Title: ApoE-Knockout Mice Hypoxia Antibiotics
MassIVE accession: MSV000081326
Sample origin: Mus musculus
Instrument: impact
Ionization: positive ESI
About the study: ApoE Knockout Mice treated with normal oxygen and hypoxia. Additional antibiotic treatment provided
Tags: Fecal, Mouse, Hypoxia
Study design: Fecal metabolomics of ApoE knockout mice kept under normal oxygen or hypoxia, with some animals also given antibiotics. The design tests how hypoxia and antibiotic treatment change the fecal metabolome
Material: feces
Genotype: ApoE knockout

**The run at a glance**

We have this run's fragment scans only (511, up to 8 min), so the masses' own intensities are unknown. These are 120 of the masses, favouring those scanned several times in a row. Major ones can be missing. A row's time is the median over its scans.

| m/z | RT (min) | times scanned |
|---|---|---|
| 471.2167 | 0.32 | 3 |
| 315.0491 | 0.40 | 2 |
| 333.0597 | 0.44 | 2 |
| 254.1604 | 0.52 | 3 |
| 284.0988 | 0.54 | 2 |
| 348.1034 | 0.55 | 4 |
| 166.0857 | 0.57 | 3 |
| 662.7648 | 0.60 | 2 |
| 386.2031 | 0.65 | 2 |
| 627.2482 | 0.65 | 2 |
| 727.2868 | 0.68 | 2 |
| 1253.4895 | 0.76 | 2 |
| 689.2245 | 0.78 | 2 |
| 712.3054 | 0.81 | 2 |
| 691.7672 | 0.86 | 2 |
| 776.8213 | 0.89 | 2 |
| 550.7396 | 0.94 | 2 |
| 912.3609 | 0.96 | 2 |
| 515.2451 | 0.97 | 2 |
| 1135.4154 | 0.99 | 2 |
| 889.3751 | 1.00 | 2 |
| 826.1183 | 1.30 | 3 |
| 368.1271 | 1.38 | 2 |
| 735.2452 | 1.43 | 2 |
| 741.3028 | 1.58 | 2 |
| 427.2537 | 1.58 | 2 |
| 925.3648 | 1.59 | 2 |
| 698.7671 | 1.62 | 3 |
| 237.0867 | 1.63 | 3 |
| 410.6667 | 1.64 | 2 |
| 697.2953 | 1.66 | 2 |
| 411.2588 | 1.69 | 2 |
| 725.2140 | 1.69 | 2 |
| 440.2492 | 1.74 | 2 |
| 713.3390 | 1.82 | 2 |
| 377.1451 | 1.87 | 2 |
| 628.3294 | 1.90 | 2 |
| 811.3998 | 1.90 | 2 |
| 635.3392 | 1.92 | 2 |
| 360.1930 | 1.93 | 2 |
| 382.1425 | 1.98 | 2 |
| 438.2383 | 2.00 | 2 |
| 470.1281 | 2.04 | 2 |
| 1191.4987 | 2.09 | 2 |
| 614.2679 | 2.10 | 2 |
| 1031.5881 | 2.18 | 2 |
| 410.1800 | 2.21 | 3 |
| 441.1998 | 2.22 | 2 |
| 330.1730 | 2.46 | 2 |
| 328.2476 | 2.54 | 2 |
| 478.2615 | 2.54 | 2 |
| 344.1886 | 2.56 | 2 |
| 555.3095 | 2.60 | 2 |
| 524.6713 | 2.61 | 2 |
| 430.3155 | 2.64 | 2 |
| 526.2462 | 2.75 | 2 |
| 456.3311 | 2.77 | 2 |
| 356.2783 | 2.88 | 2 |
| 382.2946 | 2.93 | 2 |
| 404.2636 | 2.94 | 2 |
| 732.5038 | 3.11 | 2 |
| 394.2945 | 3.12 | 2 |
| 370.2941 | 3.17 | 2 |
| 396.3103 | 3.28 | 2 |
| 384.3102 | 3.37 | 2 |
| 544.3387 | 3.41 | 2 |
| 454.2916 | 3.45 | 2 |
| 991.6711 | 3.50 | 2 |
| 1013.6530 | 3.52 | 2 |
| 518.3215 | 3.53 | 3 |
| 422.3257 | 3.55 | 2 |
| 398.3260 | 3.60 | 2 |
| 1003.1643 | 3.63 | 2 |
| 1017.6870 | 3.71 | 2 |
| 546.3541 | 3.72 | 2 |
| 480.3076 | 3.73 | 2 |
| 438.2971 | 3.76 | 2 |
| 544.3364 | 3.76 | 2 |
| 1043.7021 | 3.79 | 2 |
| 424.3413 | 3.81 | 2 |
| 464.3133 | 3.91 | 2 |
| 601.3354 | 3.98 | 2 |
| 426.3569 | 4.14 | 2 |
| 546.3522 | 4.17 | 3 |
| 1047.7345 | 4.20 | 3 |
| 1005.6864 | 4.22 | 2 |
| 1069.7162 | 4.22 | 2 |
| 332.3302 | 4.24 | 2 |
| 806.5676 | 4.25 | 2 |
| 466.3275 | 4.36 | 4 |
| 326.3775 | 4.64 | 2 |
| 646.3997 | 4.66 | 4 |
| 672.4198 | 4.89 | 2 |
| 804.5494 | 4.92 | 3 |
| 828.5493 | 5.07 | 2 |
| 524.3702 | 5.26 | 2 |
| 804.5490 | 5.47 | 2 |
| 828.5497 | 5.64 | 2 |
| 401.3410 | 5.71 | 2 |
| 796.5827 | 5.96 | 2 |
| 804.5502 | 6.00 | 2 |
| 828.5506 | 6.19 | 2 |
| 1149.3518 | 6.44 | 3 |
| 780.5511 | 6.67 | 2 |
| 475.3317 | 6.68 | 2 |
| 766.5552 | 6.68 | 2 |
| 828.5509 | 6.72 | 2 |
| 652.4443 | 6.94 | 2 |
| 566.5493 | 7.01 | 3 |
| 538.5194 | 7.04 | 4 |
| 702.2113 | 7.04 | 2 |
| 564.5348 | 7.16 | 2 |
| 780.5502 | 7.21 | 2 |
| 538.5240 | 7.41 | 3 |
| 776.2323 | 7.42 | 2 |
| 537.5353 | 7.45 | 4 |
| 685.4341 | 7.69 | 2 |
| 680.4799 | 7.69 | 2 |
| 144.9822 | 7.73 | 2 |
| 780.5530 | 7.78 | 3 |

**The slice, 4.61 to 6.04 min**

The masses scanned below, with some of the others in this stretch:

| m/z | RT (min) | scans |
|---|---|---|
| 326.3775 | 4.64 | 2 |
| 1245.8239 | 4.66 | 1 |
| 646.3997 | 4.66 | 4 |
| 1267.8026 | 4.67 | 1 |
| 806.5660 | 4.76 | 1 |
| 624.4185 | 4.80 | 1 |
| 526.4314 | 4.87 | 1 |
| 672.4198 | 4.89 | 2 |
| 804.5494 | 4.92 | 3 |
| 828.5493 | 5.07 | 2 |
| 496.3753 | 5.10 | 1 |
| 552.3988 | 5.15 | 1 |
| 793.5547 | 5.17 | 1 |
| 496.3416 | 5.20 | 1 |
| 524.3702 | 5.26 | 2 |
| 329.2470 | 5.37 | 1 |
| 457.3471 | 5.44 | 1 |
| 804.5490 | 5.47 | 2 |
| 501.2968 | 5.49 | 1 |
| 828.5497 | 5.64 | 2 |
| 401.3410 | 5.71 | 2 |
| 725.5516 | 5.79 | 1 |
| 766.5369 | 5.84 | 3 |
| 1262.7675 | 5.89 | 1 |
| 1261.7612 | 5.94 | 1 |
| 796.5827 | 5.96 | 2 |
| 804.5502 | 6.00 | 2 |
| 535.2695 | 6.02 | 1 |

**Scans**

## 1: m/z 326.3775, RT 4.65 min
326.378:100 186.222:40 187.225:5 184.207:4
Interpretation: [M]+ of C22H48N: Didecyl-dimethylammonium, CCCCCCCCCC[N+](C)(C)CCCCCCCCCC, or an isomer much like it. Likely class: Organonitrogen compounds.
Assigned peaks: 186.222 C12H28N+; 326.378 precursor
Ranked candidates for C22H48N [M]+: Didecyl-dimethylammonium, CCCCCCCCCC[N+](C)(C)CCCCCCCCCC, p=48%; none of these, p=52%

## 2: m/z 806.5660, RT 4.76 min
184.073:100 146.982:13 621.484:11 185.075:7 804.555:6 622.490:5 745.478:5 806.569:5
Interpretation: Ion C46H81NO8P+, likely [M+H]+ of C46H80NO8P; structure open.
Assigned peaks: 184.073 C5H15NO4P+; 806.569 precursor

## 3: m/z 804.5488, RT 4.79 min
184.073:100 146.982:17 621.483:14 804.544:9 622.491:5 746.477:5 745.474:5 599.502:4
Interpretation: [M+H]+ of PC 38:7, C46H78NO8P.
Assigned peaks: 184.073 C5H15NO4P+; 599.502 C39H67O4+; 745.474 C43H70O8P+; 804.544 precursor

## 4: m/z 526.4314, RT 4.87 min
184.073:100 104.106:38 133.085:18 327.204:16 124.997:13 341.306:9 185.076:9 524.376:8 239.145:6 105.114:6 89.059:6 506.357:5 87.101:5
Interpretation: Small ions: 105.114 C3H13N4+, 104.106 C5H14NO+, 89.059 C4H9O2+.

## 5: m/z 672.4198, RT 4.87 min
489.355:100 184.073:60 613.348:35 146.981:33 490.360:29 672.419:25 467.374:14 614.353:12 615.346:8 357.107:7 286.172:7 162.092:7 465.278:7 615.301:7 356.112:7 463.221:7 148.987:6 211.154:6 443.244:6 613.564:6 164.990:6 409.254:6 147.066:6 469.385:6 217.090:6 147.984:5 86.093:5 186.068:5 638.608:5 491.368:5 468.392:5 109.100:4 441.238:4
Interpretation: [M+Na]+ of PC 25:1;O, C33H64NO9P.
Assigned peaks: 109.100 C8H13+; 146.981 C2H5NaO4P+; 409.254 C21H38NaO6+; 441.238 C21H39NaO6P+; 491.368 C28H52NaO5+; 613.348 C30H55NaO9P+; 672.419 precursor

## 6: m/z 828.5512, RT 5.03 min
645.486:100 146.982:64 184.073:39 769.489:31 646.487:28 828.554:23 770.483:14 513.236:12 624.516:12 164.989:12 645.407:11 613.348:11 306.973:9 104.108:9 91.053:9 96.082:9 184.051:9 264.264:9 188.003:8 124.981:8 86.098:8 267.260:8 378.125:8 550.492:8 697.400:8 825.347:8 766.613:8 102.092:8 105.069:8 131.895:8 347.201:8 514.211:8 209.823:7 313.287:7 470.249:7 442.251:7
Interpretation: Tentatively the lipid PC 38:6 (C46H80NO8P, [M+Na]+).
Assigned peaks: 91.053 C7H7+; 102.092 C5H12NO+; 105.069 C8H9+; 146.982 C2H5NaO4P+; 264.264 C16H35NNa+; 313.287 C23H37+; 347.201 C24H27O2+; 513.236 C27H39NaO6P+; 613.348 C33H53NNaO6P+•; 770.483 C43H72NaO8P+•; 828.554 precursor

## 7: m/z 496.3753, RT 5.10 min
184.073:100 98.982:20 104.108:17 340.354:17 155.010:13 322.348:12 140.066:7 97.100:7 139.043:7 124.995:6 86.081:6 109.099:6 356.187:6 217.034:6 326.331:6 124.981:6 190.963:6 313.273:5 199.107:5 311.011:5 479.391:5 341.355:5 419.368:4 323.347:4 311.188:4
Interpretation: Ion C25H55NO6P+, likely [M+H]+ of C25H54NO6P; structure open. Likely class: Glycerophospholipids.
Assigned peaks: 155.010 C3H8O5P+; 184.073 C5H15NO4P+; 313.273 C19H37O3+

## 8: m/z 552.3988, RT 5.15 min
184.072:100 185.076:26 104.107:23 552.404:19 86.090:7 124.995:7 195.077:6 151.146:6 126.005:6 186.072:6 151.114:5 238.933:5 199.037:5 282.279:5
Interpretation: LPC 20:0, C28H58NO7P, [M+H]+; lysophosphatidylcholine by its class-specific fragments. Branching and the place of the chain on the backbone are not determined.
Assigned peaks: 104.107 C5H14NO+; 184.072 C5H15NO4P+; 195.077 C7H16O4P+; 282.279 C18H36NO+; 552.404 precursor

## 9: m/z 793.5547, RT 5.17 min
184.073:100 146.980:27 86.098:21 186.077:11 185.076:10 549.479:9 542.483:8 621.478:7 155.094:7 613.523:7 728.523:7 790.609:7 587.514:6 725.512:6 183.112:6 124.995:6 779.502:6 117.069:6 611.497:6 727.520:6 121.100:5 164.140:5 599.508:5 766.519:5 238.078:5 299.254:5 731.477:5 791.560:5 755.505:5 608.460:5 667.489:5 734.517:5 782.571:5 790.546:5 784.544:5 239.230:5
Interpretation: Small ions: 121.100 C9H13+, 117.069 C9H9+.

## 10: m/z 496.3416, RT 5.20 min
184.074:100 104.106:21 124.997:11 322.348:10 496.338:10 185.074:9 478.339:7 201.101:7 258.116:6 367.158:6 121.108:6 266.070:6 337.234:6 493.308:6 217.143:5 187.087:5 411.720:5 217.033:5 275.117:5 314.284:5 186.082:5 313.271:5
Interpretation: lysophosphatidylcholine; LPC 16:0; C24H50NO7P; [M+H]+.
Assigned peaks: 104.106 C5H14NO+; 217.143 C11H21O4+; 313.271 C19H37O3+; 314.284 C22H36N+; 496.338 precursor

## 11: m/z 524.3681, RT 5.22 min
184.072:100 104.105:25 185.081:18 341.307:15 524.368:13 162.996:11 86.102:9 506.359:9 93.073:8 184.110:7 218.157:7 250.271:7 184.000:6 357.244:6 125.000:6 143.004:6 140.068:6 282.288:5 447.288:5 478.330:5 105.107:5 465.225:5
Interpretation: lysophosphatidylcholine; LPC 18:0; C26H54NO7P; [M+H]+. The spectrum gives chain length, not branching or attachment site.
Assigned peaks: 184.000 C3H7NO6P+; 184.072 C5H15NO4P+; 184.110 C13H14N+; 341.307 C24H39N+•; 506.359 C26H53NO6P+; 524.368 precursor

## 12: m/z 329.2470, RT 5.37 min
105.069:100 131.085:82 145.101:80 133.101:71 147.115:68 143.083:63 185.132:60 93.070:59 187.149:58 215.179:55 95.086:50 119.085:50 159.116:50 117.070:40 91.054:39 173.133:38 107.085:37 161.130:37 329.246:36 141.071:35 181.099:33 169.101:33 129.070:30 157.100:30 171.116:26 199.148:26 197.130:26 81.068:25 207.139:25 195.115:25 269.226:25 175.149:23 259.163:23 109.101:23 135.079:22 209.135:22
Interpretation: Composition C22H33O2+; not identified further. Likely class: Fatty Acyls.
Assigned peaks: 91.054 C7H7+; 93.070 C7H9+; 95.086 C7H11+; 105.069 C8H9+; 107.085 C8H11+; 109.101 C8H13+; 117.070 C9H9+; 119.085 C9H11+; 129.070 C10H9+; 131.085 C10H11+; 133.101 C10H13+; 145.101 C11H13+; 147.115 C11H15+; 157.100 C12H13+; 159.116 C12H15+; 169.101 C13H13+; 171.116 C13H15+; 185.132 C14H17+; 199.148 C15H19+; 215.179 C16H23+; 269.226 C20H29+; 329.246 precursor

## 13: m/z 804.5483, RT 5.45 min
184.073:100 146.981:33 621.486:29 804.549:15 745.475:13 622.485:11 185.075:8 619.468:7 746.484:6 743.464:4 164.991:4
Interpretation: Composition C44H80NNaO8P+; not identified further.
Assigned peaks: 146.981 C2H5NaO4P+; 164.991 C2H7NaO5P+; 745.475 C41H71NaO8P+; 804.549 precursor

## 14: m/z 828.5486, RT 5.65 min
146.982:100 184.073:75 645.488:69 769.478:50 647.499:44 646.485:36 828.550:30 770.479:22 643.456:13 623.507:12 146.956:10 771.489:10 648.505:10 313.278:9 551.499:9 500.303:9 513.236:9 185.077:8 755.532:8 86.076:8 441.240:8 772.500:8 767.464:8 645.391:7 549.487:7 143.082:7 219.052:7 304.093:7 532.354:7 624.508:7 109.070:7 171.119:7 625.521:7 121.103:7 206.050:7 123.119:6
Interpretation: Likely the lipid PC 38:6 (C46H80NO8P, [M+Na]+).
Assigned peaks: 146.982 C2H5NaO4P+; 513.236 C27H39NaO6P+; 532.354 C31H51NO4P+; 549.487 C35H65O4+; 645.391 C37H58O7P+; 645.488 C43H65O4+; 769.478 C43H71NaO8P+; 771.489 C43H73NaO8P+; 828.550 precursor

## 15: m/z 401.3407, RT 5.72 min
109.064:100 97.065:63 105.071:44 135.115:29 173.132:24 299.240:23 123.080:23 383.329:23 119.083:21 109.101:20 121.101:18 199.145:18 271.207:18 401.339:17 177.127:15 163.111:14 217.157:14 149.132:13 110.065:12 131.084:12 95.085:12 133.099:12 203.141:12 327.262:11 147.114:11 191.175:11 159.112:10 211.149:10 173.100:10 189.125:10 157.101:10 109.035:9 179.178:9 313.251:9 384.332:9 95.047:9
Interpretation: Composition C27H45O2+; not identified further.
Assigned peaks: 95.085 C7H11+; 97.065 C6H9O+; 109.064 C7H9O+; 109.101 C8H13+; 121.101 C9H13+; 123.080 C8H11O+; 131.084 C10H11+; 149.132 C11H17+; 157.101 C12H13+; 163.111 C11H15O+; 173.132 C13H17+; 177.127 C12H17O+; 203.141 C14H19O+; 217.157 C15H21O+; 313.251 C22H33O+; 383.329 C27H43O+; 401.339 precursor
Ranked candidates for C27H44O2 [M+H]+: 25-epoxycholesterol, CC(CCC1OC1(C)C)C1CCC2C3CC=C4CC(O)CCC4(C)C3CCC12C, p=4%; alfacalcidol, C=C1C(=CC=C2CCCC3(C)C2CCC3C(C)CCCC(C)C)CC(O)CC1O, p=4%; Colestolone, CC(C)CCCC(C)C1CC(=O)C2=C3CCC4CC(O)CCC4(C)C3CCC21C, p=4%; 3-oxocholest-4-en-26-ol, CC(CO)CCCC(C)C1CCC2C3CCC4=CC(=O)CCC4(C)C3CCC12C, p=3%; none of these, p=85%

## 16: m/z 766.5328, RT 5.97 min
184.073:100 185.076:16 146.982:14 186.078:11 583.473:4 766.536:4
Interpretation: Ion C43H77NO8P+, likely [M+H]+ of C43H76NO8P; structure open. Likely class: Glycerophospholipids.
Assigned peaks: 184.073 C5H15NO4P+; 766.536 precursor

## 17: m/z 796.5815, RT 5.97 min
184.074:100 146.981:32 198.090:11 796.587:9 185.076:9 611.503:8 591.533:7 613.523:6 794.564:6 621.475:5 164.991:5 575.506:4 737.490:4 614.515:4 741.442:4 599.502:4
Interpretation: Best ion formula, uncertain: C45H83NO8P+.
Assigned peaks: 198.090 C13H12NO+; 591.533 C38H71O4+; 599.502 C39H67O4+; 611.503 C40H67O4+; 614.515 C39H68NO4+; 796.587 precursor

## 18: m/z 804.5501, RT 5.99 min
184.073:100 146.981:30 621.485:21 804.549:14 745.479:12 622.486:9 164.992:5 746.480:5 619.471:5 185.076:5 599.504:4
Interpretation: [M+H]+ of PC 38:7, C46H78NO8P.
Assigned peaks: 184.073 C5H15NO4P+; 619.471 C41H63O4+; 745.479 C43H70O8P+; 804.549 precursor

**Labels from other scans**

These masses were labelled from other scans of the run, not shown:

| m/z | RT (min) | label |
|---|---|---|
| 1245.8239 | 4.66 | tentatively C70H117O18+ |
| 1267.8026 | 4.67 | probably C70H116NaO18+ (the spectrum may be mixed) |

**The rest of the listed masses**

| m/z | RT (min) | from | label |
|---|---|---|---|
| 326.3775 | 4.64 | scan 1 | Didecyl-dimethylammonium or an isomer, C22H48N [M]+, usually a lab contaminant |
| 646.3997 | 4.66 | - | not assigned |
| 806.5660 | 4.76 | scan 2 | probably C46H80NO8P [M+H]+ |
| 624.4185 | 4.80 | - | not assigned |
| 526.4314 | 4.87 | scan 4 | not assigned |
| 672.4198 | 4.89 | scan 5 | PC 25:1;O, C33H64NO9P [M+Na]+ |
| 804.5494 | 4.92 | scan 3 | PC 38:7, C46H78NO8P [M+H]+ |
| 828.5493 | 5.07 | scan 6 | tentatively PC 38:6, C46H80NO8P [M+Na]+ |
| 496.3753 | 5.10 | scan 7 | probably C25H54NO6P [M+H]+ |
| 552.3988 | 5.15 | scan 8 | LPC 20:0, C28H58NO7P [M+H]+ |
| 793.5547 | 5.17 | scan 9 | not assigned |
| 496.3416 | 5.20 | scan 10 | LPC 16:0, C24H50NO7P [M+H]+ |
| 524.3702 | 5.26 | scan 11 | LPC 18:0, C26H54NO7P [M+H]+ |
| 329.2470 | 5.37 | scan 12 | C22H33O2+ |
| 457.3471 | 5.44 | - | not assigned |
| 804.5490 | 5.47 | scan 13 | C44H80NNaO8P+ |
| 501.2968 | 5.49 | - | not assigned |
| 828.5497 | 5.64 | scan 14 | likely PC 38:6, C46H80NO8P [M+Na]+ |
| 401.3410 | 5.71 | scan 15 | C27H45O2+ |
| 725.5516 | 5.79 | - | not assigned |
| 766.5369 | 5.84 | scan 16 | probably C43H76NO8P [M+H]+ |
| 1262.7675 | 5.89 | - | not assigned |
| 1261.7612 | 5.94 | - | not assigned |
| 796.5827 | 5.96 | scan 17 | tentatively C45H83NO8P+ |
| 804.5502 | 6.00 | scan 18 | PC 38:7, C46H78NO8P [M+H]+ |
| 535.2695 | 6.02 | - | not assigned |